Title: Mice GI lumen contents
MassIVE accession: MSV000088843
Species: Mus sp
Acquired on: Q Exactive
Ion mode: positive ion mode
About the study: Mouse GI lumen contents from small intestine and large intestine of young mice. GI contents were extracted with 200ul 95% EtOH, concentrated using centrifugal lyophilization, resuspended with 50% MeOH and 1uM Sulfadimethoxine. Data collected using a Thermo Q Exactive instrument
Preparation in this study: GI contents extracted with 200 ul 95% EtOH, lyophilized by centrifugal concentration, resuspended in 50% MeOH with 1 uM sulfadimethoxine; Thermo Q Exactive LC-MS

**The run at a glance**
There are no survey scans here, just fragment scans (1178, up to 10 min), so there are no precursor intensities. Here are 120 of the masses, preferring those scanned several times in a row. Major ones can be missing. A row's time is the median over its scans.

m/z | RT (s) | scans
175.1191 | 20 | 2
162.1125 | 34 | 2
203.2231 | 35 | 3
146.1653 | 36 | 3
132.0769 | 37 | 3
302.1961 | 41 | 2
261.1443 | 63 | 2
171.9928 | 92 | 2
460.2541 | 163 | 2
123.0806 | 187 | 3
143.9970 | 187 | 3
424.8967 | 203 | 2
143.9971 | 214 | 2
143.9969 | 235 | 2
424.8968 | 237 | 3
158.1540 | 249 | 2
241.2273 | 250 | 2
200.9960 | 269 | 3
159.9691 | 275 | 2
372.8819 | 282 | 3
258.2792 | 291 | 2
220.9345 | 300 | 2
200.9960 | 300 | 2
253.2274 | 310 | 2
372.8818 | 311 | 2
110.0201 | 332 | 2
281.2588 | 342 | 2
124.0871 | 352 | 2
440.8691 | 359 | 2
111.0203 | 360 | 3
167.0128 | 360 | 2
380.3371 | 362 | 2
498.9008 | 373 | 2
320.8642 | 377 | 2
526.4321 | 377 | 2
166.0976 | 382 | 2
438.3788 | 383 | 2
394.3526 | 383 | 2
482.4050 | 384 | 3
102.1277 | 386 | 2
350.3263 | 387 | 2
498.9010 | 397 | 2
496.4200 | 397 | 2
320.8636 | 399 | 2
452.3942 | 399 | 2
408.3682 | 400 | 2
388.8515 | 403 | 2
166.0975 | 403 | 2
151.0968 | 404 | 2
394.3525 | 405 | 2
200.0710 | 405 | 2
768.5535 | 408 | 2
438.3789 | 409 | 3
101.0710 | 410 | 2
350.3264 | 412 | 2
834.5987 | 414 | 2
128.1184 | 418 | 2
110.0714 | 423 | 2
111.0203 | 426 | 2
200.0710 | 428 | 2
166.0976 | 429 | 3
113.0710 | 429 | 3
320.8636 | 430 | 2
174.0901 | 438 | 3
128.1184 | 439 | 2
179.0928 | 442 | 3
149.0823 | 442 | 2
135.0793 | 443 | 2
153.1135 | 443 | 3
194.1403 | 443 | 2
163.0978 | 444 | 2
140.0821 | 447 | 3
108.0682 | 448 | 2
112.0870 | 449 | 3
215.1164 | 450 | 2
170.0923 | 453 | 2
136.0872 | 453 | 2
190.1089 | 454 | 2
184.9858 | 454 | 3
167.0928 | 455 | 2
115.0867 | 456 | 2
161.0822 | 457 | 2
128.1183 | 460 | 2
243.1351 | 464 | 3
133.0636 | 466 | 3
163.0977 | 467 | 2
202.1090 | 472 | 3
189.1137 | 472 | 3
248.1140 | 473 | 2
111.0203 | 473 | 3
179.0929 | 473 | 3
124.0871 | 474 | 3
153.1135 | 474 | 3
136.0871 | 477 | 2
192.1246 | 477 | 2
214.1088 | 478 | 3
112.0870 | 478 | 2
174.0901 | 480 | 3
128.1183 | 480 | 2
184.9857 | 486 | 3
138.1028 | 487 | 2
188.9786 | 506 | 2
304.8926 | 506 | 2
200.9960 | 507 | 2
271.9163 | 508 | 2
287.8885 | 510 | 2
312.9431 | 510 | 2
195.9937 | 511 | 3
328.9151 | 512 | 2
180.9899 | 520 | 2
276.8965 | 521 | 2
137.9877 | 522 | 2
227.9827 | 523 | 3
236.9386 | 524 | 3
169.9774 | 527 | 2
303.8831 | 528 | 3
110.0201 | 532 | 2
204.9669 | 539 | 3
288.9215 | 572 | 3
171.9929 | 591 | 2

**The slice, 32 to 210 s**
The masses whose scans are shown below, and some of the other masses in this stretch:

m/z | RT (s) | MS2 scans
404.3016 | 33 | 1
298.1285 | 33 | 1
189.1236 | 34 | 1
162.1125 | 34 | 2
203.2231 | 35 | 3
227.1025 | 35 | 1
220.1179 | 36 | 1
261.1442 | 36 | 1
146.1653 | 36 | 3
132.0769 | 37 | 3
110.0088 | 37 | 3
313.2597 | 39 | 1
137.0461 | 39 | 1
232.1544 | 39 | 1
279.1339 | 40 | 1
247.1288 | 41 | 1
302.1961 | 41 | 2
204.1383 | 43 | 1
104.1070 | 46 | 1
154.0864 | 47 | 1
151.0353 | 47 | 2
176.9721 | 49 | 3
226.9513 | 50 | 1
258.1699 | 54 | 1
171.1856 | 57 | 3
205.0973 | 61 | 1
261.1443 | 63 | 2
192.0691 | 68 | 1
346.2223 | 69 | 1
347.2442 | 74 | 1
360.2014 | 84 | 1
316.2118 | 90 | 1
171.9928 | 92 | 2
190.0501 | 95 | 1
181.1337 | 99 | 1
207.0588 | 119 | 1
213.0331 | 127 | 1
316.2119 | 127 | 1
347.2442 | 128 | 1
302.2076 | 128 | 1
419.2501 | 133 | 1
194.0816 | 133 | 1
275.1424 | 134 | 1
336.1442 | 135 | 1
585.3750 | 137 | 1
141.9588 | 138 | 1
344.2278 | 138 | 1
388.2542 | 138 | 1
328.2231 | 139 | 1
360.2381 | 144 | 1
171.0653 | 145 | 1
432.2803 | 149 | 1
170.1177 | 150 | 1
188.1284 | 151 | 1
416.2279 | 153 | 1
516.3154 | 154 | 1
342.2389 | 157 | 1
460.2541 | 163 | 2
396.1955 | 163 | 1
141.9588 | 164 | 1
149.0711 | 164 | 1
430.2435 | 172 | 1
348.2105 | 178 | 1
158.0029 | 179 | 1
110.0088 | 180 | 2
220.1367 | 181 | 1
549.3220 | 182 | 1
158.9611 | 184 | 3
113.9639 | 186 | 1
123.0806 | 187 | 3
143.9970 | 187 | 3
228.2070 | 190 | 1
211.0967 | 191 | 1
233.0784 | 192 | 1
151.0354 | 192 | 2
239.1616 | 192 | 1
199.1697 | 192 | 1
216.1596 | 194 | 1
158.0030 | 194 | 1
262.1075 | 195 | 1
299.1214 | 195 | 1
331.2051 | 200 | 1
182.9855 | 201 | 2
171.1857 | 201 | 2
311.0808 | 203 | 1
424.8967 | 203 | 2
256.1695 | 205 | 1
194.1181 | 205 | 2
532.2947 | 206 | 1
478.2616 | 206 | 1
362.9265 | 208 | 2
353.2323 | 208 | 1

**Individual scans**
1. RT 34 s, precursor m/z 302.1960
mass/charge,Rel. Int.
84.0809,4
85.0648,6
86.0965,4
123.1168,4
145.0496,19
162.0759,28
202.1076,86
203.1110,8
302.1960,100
Likely CC1(C)CC(O)CC(C)(C)N1CCOC(=O)CCC(=O)O (C15H27NO5, [M+H]+). (p = 0.73).
Candidates for C15H27NO5 [M+H]+, with the chance of each:
CC1(C)CC(O)CC(C)(C)N1CCOC(=O)CCC(=O)O 0.73
not listed 0.27
Peak formulas, by exact mass:
m/z 84.0809 C5H10N+ tetrahydropyridinium (piperidine type)
m/z 85.0648 C5H9O+
m/z 86.0965 C5H12N+
m/z 123.1168 C9H15+
m/z 145.0496 C6H9O4+
m/z 162.0759 C6H12NO4+
m/z 202.1076 C9H16NO4+
m/z 302.1960 C15H28NO5+ (precursor)

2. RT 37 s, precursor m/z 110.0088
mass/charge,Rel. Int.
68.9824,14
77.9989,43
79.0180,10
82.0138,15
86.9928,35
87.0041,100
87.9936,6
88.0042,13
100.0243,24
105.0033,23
Likely magnesium adduct ion: MgC3H4NO2+. (p = 0.96)

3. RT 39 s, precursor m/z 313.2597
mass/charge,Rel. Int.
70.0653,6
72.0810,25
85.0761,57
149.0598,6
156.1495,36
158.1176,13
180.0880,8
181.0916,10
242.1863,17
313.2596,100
By mass alone: 158.1176 C8H16NO2+, 156.1495 C8H18N3+, 85.0761 C4H9N2+, 72.0810 C4H10N+, 70.0653 C4H8N+. Candidate ion formulas, none certain: C16H33N4O2+, score 0.24.

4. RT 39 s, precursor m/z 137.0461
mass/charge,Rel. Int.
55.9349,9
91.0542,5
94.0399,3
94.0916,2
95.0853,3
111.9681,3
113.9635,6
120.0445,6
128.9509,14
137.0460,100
Best ion formula, uncertain: C5H5N4O+. This spectrum alone may not be enough to confirm it.

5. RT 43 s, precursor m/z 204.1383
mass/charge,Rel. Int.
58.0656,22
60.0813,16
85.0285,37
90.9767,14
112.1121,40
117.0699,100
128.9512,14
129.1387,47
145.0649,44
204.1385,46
Best ion formula, uncertain: C13H18NO+. (p = 0.77).
Candidates for C13H18NO [M]+, with the chance of each:
C[N+](C)(C)CC(=O)C=Cc1ccccc1 (in silico) 0.11
C[N+](C)(C)C1CCc2ccccc2C1=O (in silico) 0.05
not listed 0.84
Peak formulas, by exact mass:
m/z 58.0656 C3H8N+
m/z 60.0813 C3H10N+
m/z 112.1121 C7H14N+
m/z 117.0699 C9H9+
m/z 145.0649 C10H9O+
m/z 204.1385 C13H18NO+ (precursor)

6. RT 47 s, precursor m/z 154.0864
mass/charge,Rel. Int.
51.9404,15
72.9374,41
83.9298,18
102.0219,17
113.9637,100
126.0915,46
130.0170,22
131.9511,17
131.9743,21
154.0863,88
Best ion formula, uncertain: C8H12NO2+. Another ion of the same compound would help confirm this. Some main peaks are unassigned, so the spectrum may be mixed.

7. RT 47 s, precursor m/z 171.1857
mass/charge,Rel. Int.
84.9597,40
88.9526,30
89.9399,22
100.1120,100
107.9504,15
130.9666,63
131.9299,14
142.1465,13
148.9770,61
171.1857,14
Best ion formula, uncertain: C10H23N2+. Some main peaks are unassigned, so the spectrum may be mixed.

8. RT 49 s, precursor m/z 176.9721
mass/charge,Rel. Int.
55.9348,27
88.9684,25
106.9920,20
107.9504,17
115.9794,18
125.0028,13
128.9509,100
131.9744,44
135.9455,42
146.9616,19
Reads as inorganic or metal-containing ion. (p = 0.80)

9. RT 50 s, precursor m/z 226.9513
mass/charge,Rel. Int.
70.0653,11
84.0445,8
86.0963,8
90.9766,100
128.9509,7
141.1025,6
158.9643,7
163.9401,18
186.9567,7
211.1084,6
Reads as salt cluster ion. (p = 0.80)

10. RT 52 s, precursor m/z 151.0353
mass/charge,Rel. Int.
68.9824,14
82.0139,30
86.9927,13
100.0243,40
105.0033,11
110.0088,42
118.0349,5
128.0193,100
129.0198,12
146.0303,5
Likely magnesium adduct ion: MgC5H7N2O2+. (p = 0.79)

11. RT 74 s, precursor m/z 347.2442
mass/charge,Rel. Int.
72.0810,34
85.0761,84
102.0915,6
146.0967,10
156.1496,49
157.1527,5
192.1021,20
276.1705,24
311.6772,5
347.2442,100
Best ion formula, uncertain: C19H31N4O2+. (p = 0.65).
Peak formulas, by exact mass:
m/z 72.0810 C4H10N+
m/z 85.0761 C4H9N2+
m/z 102.0915 C5H12NO+
m/z 146.0967 C10H12N+
m/z 156.1496 C8H18N3+
m/z 192.1021 C11H14NO2+
m/z 276.1705 C15H22N3O2+
m/z 347.2442 C19H31N4O2+ (precursor)

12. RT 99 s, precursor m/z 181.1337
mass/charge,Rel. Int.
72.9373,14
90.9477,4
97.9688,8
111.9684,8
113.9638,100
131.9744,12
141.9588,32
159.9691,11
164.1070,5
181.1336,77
Best ion formula, uncertain: C10H17N2O+. This spectrum alone may not be enough to confirm it. Some main peaks are unassigned, so the spectrum may be mixed.

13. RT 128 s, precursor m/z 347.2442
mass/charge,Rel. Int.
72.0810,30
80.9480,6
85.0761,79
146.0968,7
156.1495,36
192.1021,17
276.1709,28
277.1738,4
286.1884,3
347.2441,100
Best ion formula, uncertain: C19H31N4O2+. (p = 0.65).
Peak formulas, by exact mass:
m/z 72.0810 C4H10N+
m/z 85.0761 C4H9N2+
m/z 146.0968 C10H12N+
m/z 156.1495 C8H18N3+
m/z 192.1021 C11H14NO2+
m/z 276.1709 C15H22N3O2+
m/z 347.2441 C19H31N4O2+ (precursor)

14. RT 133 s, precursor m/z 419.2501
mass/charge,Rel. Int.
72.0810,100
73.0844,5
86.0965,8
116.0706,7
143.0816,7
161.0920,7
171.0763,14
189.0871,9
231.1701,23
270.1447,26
C18H35N4O7+; most likely C18H34N4O7 as [M+H]+. No structure assigned. (p = 0.97). Class: Carboxylic acids and derivatives.
Candidates for C18H34N4O7 [M+H]+, with the chance of each:
CC(C)CC(NC(=O)C(NC(=O)C(NC(=O)C(N)CO)C(C)O)C(C)C)C(=O)O 0.22
CCC(C)C(NC(=O)C(NC(=O)C(NC(=O)C(N)CO)C(C)O)C(C)C)C(=O)O (in silico) 0.03
not listed 0.75
Peak formulas, by exact mass:
m/z 72.0810 C4H10N+
m/z 86.0965 C5H12N+
m/z 116.0706 C5H10NO2+
m/z 143.0816 C6H11N2O2+
m/z 161.0920 C6H13N2O3+
m/z 171.0763 C7H11N2O3+
m/z 189.0871 C7H13N2O4+
m/z 231.1701 C11H23N2O3+
m/z 270.1447 C12H20N3O4+

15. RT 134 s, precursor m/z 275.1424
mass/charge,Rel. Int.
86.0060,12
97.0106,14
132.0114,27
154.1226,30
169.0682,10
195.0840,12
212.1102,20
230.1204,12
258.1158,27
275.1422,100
C12H23N2O3S+; most likely C12H22N2O3S as [M+H]+. No structure assigned. (p = 0.79). Class: Carboxylic acids and derivatives.
Candidates for C12H22N2O3S [M+H]+, with the chance of each:
NC(=O)CCCCCCCC1NC(C(=O)O)CS1 (in silico) 0.13
not listed 0.87
Peak formulas, by exact mass:
m/z 86.0060 C3H4NS+
m/z 97.0106 C5H5S+
m/z 132.0114 C4H6NO2S+
m/z 154.1226 C9H16NO+
m/z 169.0682 C9H13OS+
m/z 195.0840 C11H15OS+
m/z 212.1102 C11H18NOS+
m/z 230.1204 C11H20NO2S+
m/z 258.1158 C12H20NO3S+
m/z 275.1422 C12H23N2O3S+ (precursor)

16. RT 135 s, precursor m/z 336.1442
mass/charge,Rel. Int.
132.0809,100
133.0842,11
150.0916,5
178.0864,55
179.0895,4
By mass alone: 150.0916 C9H12NO+, 132.0809 C9H10N+.

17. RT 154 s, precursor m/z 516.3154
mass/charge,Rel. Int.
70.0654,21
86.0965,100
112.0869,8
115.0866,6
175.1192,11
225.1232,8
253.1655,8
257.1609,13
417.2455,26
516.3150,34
C22H42N7O7+; most likely C22H41N7O7 as [M+H]+. No structure assigned. (p = 0.83).
Peak formulas, by exact mass:
m/z 70.0654 C4H8N+
m/z 86.0965 C5H12N+
m/z 112.0869 C5H10N3+
m/z 115.0866 C5H11N2O+
m/z 175.1192 C6H15N4O2+
m/z 225.1232 C11H17N2O3+
m/z 257.1609 C11H21N4O3+
m/z 417.2455 C17H33N6O6+
m/z 516.3150 C22H42N7O7+ (precursor)

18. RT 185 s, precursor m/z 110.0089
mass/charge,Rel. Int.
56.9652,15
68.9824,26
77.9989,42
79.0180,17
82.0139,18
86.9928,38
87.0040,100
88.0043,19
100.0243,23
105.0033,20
Likely magnesium adduct ion: MgC3H4NO2+. (p = 0.96)

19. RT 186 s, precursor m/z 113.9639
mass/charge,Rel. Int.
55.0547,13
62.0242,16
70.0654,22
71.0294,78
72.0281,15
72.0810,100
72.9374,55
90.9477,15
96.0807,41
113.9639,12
Not annotated.

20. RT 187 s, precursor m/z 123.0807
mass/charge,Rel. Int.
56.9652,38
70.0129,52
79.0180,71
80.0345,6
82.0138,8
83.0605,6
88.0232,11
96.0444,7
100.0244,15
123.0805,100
C8H11O+; most likely C8H10O as [M+H]+. No structure assigned.

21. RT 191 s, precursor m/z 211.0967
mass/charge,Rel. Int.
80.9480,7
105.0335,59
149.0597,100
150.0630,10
Likely 2-(2-Hydroxyethoxy)ethyl benzoate, O=C(OCCOCCO)c1ccccc1 (C11H14O4, [M+H]+). (p = 0.75). Class: Benzene and substituted derivatives.
Candidates for C11H14O4 [M+H]+, with the chance of each:
2-(2-Hydroxyethoxy)ethyl benzoate, O=C(OCCOCCO)c1ccccc1 0.75
not listed 0.25
Peak formulas, by exact mass:
m/z 105.0335 C7H5O+ benzoyl
m/z 149.0597 C9H9O2+

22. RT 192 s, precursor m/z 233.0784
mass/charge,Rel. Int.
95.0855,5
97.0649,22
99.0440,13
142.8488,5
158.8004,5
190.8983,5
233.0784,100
Comes out with scan 21, and the two masses fit one molecule, C11H14O4, as [M+H]+ there and [M+Na]+ here. So this ion is probably C11H14NaO4+.
Candidates for C11H14O4 [M+Na]+, with the chance of each:
bis(prop-2-enyl) 2-methylidenebutanedioate, C=CCOC(=O)CC(=C)C(=O)OCC=C 0.11
not listed 0.89
Peak formulas, by exact mass:
m/z 95.0855 C7H11+
m/z 97.0649 C6H9O+
m/z 99.0440 C5H7O2+
m/z 233.0784 C11H14NaO4+ (precursor)

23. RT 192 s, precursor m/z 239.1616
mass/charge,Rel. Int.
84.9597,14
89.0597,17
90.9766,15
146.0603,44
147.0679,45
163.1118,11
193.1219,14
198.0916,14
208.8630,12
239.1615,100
By mass alone: 163.1118 C11H15O+, 89.0597 C4H9O2+. Commonly read as 89.0597 (polyethylene glycol unit), though other structures fit.

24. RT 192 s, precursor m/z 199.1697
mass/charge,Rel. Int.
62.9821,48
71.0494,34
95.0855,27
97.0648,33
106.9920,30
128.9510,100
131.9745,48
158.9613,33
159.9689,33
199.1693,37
C12H23O2+; most likely C12H22O2 as [M+H]+. No structure assigned. Some main peaks are unassigned, so the spectrum may be mixed.

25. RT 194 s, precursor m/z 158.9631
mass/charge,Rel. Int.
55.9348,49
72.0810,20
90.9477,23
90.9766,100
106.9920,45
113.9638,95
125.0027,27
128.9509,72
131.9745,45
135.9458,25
Reads as salt cluster ion. (p = 0.80)

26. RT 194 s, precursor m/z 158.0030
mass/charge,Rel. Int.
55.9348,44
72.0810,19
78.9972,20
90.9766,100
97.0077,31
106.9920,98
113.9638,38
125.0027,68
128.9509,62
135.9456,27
No annotation.

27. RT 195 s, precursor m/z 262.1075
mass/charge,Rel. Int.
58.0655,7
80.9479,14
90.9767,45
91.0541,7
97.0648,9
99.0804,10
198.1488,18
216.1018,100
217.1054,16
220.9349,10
The ion is C14H16NO4+. (p = 0.99).
Peak formulas, by exact mass:
m/z 58.0655 C3H8N+
m/z 91.0541 C7H7+
m/z 97.0648 C6H9O+
m/z 99.0804 C6H11O+
m/z 216.1018 C13H14NO2+

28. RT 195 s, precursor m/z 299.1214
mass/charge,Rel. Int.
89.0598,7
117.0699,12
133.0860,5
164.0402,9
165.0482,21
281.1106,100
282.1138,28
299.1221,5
[M+H]+ of C17H18N2OS; best candidate, uncertain: Cc1ccc2nc(SCC(C)(O)c3ccccc3)[nH]c2c1. (p = 0.59). Class: Benzimidazoles.
Candidates for C17H18N2OS [M+H]+, with the chance of each:
Cc1ccc2nc(SCC(C)(O)c3ccccc3)[nH]c2c1 0.59
not listed 0.41
Peak formulas, by exact mass:
m/z 117.0699 C9H9+
m/z 165.0482 C8H9N2S+
m/z 281.1106 C17H17N2S+
m/z 299.1221 C17H19N2OS+ (precursor)

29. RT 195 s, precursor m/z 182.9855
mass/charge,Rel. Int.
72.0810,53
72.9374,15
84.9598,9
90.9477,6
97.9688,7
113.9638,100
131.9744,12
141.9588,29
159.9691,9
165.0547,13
Likely iron adduct ion: FeC5H7N2O2+. (p = 0.82)

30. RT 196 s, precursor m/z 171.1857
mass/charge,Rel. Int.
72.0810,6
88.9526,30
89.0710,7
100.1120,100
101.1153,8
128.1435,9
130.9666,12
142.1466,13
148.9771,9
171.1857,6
C10H23N2+; most likely C10H22N2 as [M+H]+. No structure assigned. (p = 0.86).
Candidates for C10H22N2 [M+H]+, with the chance of each:
N,N,N',N'-tetraethylethene-1,2-diamine, CCN(C=CN(CC)CC)CC 0.17
not listed 0.83
Peak formulas, by exact mass:
m/z 72.0810 C4H10N+
m/z 100.1120 C6H14N+
m/z 128.1435 C8H18N+
m/z 171.1857 C10H23N2+ (precursor)

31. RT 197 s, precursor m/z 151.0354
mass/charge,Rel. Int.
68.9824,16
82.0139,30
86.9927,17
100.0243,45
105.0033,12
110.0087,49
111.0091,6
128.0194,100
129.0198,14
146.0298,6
Likely magnesium adduct ion: MgC5H7N2O2+. (p = 0.79)

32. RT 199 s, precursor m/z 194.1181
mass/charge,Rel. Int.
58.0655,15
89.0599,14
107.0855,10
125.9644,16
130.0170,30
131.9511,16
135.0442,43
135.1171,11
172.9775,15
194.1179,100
C11H16NO2+; most likely C11H15NO2 as [M+H]+. No structure assigned.

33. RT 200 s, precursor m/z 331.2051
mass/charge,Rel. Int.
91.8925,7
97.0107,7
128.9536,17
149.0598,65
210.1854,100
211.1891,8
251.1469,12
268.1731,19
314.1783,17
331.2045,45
The ion is C16H31N2O3S+. (p = 0.93).
Peak formulas, by exact mass:
m/z 97.0107 C5H5S+
m/z 149.0598 C9H9O2+
m/z 210.1854 C13H24NO+
m/z 251.1469 C15H23OS+
m/z 268.1731 C15H26NOS+
m/z 314.1783 C16H28NO3S+
m/z 331.2045 C16H31N2O3S+ (precursor)

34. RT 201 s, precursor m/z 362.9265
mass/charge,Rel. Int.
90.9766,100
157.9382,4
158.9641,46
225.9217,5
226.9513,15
Reads as salt cluster ion. (p = 0.94)

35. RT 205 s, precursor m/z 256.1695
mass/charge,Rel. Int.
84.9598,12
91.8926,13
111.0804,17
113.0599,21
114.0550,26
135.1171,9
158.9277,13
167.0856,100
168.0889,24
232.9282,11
Best ion formula, uncertain: C17H22NO+. Some main peaks are unassigned, so the spectrum may be mixed.

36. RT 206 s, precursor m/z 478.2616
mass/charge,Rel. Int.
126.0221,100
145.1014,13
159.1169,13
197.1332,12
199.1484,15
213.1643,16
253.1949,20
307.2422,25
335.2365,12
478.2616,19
C26H40NO5S+; most likely C26H43NO7S as [M+H-2H2O]+. No structure assigned. (p = 0.74). Class: Steroids and steroid derivatives.
Candidates for C26H43NO7S [M+H-2H2O]+, with the chance of each:
CC(CC(O)C(=O)NCCS(=O)(=O)O)C1C=CC2C3C(O)CC4CC(O)CCC4(C)C3CCC12C (in silico) 0.10
not listed 0.90
Peak formulas, by exact mass:
m/z 126.0221 C2H8NO3S+
m/z 145.1014 C11H13+
m/z 159.1169 C12H15+
m/z 197.1332 C15H17+
m/z 199.1484 C15H19+
m/z 213.1643 C16H21+
m/z 253.1949 C19H25+
m/z 307.2422 C23H31+
m/z 335.2365 C24H31O+
m/z 478.2616 C26H40NO5S+ (precursor)

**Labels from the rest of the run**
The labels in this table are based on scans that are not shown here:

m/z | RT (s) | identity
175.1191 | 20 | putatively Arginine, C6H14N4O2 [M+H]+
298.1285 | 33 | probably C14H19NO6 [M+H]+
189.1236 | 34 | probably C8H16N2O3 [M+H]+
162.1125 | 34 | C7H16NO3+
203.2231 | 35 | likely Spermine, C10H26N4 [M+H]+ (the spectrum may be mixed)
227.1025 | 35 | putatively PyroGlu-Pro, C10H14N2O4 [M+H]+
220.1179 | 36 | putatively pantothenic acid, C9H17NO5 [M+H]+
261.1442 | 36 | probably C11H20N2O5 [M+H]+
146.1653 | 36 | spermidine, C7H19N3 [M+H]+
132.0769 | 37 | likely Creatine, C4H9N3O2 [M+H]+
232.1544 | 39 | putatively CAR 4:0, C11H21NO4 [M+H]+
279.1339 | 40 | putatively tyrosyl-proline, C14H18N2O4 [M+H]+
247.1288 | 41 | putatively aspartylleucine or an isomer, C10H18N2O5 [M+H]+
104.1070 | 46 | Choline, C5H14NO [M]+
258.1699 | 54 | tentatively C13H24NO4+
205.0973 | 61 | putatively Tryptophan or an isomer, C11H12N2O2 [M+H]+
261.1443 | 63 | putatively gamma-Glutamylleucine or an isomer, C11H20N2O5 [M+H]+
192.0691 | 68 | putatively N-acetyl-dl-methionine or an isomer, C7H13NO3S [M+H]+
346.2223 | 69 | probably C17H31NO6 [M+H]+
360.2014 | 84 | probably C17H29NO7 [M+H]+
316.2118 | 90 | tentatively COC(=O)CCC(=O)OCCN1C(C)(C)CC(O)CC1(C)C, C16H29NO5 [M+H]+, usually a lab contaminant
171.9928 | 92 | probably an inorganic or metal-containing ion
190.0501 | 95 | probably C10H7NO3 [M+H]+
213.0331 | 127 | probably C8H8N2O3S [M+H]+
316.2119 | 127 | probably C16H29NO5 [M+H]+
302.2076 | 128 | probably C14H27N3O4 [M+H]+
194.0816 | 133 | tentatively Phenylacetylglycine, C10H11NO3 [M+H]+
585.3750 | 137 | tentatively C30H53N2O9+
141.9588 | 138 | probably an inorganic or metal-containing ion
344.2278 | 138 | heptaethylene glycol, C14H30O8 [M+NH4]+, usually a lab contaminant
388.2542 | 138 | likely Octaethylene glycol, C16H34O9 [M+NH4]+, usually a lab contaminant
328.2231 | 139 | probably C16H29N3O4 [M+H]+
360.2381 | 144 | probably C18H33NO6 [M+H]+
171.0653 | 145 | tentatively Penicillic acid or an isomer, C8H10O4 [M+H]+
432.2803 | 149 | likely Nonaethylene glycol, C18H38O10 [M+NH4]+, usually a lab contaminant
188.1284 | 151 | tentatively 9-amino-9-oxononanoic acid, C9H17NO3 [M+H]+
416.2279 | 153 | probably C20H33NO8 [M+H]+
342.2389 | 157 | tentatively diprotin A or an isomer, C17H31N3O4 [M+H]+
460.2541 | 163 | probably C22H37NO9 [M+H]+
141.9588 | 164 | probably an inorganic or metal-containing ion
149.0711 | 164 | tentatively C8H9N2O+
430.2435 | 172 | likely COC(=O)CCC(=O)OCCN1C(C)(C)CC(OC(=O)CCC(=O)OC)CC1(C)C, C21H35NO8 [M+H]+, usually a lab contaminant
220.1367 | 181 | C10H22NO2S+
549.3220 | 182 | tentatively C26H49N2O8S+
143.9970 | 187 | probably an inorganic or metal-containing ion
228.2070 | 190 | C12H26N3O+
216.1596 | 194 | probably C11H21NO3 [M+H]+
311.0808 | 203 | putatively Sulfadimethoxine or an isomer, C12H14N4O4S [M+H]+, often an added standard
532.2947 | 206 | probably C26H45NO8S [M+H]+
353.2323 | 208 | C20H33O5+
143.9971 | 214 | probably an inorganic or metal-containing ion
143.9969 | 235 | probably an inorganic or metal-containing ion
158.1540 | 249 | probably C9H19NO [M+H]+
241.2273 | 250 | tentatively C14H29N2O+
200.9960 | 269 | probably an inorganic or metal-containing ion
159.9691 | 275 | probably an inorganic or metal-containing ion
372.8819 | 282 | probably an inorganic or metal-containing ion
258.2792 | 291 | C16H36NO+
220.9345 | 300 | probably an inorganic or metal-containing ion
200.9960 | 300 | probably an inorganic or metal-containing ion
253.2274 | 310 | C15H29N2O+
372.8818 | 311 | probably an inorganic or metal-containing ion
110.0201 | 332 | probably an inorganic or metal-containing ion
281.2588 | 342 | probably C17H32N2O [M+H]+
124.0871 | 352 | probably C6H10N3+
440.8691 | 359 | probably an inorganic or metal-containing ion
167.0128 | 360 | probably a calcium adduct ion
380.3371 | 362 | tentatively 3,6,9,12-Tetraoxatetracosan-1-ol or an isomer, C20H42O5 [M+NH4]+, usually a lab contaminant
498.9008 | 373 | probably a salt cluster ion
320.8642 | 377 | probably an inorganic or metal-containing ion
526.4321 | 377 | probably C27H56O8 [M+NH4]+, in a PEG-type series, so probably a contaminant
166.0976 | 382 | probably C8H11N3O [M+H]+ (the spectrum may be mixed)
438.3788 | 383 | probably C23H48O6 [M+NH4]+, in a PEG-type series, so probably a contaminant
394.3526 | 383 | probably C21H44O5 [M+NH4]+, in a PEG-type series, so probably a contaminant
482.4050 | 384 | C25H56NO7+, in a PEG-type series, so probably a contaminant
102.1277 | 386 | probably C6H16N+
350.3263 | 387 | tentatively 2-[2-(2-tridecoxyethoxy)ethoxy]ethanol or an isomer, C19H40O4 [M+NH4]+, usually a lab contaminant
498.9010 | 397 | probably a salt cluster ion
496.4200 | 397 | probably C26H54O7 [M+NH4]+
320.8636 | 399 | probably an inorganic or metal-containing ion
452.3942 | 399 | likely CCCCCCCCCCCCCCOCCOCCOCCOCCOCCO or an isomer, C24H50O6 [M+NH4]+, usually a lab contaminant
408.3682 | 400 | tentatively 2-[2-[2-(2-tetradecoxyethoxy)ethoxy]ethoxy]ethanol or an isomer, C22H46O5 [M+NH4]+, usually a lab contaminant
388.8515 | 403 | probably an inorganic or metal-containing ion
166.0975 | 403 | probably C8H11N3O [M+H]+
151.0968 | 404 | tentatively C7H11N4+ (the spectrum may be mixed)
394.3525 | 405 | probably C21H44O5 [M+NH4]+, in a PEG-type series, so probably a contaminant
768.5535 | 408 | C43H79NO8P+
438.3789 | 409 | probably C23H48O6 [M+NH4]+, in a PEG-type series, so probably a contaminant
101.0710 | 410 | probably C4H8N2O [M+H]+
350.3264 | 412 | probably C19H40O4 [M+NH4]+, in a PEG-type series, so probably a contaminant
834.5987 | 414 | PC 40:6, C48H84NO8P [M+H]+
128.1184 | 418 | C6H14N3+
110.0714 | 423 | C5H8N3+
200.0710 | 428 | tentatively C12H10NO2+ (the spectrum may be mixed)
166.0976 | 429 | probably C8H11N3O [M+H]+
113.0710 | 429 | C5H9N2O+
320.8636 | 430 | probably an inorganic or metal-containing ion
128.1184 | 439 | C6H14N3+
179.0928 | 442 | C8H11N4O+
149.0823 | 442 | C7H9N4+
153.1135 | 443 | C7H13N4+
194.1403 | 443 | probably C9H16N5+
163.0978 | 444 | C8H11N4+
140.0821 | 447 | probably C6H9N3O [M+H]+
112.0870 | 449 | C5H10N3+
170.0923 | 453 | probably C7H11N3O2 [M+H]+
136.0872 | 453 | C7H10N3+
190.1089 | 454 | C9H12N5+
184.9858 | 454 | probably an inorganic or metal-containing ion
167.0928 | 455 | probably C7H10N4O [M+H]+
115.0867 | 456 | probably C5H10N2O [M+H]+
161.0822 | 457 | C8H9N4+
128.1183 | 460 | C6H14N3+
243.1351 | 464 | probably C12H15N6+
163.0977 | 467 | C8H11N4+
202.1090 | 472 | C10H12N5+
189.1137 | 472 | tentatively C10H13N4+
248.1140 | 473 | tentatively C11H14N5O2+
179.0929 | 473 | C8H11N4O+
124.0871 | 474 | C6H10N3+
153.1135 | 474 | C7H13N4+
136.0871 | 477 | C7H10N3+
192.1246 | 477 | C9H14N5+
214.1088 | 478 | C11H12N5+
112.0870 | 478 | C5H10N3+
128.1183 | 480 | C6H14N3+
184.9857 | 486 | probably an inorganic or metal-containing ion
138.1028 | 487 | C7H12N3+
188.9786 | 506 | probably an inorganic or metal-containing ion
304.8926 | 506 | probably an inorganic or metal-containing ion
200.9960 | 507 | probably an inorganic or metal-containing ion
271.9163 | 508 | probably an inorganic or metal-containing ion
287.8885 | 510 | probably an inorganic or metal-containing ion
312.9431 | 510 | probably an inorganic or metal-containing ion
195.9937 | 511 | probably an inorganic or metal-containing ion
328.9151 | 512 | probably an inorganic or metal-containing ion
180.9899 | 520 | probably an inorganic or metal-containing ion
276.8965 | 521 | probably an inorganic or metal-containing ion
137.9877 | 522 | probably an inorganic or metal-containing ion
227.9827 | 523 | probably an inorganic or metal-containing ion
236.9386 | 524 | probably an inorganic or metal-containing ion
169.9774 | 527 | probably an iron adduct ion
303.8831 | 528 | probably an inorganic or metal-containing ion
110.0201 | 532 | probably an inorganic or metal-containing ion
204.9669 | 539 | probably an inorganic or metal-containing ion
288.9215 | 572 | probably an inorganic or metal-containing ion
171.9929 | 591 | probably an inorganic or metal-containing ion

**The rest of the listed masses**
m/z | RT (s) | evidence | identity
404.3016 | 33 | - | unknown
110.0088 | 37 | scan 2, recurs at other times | probably a magnesium adduct ion (perhaps background, or a peak's tail)
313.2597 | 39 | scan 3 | unknown
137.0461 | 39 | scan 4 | tentatively C5H5N4O+
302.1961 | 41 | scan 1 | likely CC1(C)CC(O)CC(C)(C)N1CCOC(=O)CCC(=O)O, C15H27NO5 [M+H]+, usually a lab contaminant
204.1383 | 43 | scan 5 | tentatively C13H18NO+
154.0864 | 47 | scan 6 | tentatively C8H12NO2+ (the spectrum may be mixed)
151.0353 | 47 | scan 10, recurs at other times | probably a magnesium adduct ion (perhaps background, or a peak's tail)
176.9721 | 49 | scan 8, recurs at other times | probably an inorganic or metal-containing ion (perhaps background, or a peak's tail)
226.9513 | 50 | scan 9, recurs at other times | probably a salt cluster ion (perhaps background, or a peak's tail)
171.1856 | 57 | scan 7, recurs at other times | tentatively C10H23N2+ (the spectrum may be mixed) (perhaps background, or a peak's tail)
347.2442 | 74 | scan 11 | tentatively C19H31N4O2+
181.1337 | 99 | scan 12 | tentatively C10H17N2O+ (the spectrum may be mixed)
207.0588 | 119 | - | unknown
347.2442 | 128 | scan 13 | tentatively C19H31N4O2+
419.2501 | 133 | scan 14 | probably C18H34N4O7 [M+H]+
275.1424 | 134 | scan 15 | probably C12H22N2O3S [M+H]+
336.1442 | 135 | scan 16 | unknown
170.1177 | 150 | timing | probably [M+H-H2O]+ of the molecule that gives 188.1284 (tentatively 9-amino-9-oxononanoic acid)
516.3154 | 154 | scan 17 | probably C22H41N7O7 [M+H]+
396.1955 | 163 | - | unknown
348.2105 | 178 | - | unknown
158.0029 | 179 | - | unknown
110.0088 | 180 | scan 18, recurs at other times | probably a magnesium adduct ion (perhaps background, or a peak's tail)
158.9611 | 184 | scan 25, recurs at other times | probably a salt cluster ion (perhaps background, or a peak's tail)
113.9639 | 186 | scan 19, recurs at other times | unknown (perhaps background, or a peak's tail)
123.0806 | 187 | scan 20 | probably C8H10O [M+H]+
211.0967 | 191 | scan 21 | likely 2-(2-Hydroxyethoxy)ethyl benzoate, C11H14O4 [M+H]+, usually a lab contaminant
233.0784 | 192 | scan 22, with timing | probably [M+Na]+ of the molecule that gives 211.0967 (likely 2-(2-Hydroxyethoxy)ethyl benzoate), usually a lab contaminant
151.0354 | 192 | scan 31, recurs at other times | probably a magnesium adduct ion (perhaps background, or a peak's tail)
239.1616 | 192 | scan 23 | unknown
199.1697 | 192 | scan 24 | probably C12H22O2 [M+H]+ (the spectrum may be mixed)
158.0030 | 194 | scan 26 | unknown
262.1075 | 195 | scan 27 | C14H16NO4+
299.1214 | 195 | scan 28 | tentatively Cc1ccc2nc(SCC(C)(O)c3ccccc3)[nH]c2c1, C17H18N2OS [M+H]+
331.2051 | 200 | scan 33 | C16H31N2O3S+
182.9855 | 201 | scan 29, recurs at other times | probably an iron adduct ion (perhaps background, or a peak's tail)
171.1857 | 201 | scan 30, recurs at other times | probably C10H22N2 [M+H]+ (perhaps background, or a peak's tail)
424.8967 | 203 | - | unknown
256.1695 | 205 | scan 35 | tentatively C17H22NO+ (the spectrum may be mixed)
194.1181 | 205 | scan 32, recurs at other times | probably C11H15NO2 [M+H]+ (perhaps background, or a peak's tail)
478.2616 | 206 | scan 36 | probably C26H43NO7S [M+H-2H2O]+
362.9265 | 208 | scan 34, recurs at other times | probably a salt cluster ion (perhaps background, or a peak's tail)
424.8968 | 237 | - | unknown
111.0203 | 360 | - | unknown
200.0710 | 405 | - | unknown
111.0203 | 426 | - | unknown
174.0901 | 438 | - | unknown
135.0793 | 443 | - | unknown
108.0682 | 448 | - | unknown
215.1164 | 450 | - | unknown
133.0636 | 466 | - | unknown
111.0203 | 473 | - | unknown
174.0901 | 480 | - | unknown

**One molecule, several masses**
- At 151 s, 2 masses probably come from one molecule, tentatively 9-amino-9-oxononanoic acid (C9H17NO3): 188.1284 [M+H]+ and 170.1177 [M+H-H2O]+.
- At 191 s, 2 masses probably come from one molecule, likely 2-(2-Hydroxyethoxy)ethyl benzoate (C11H14O4), usually a lab contaminant: 211.0967 [M+H]+ and 233.0784 [M+Na]+.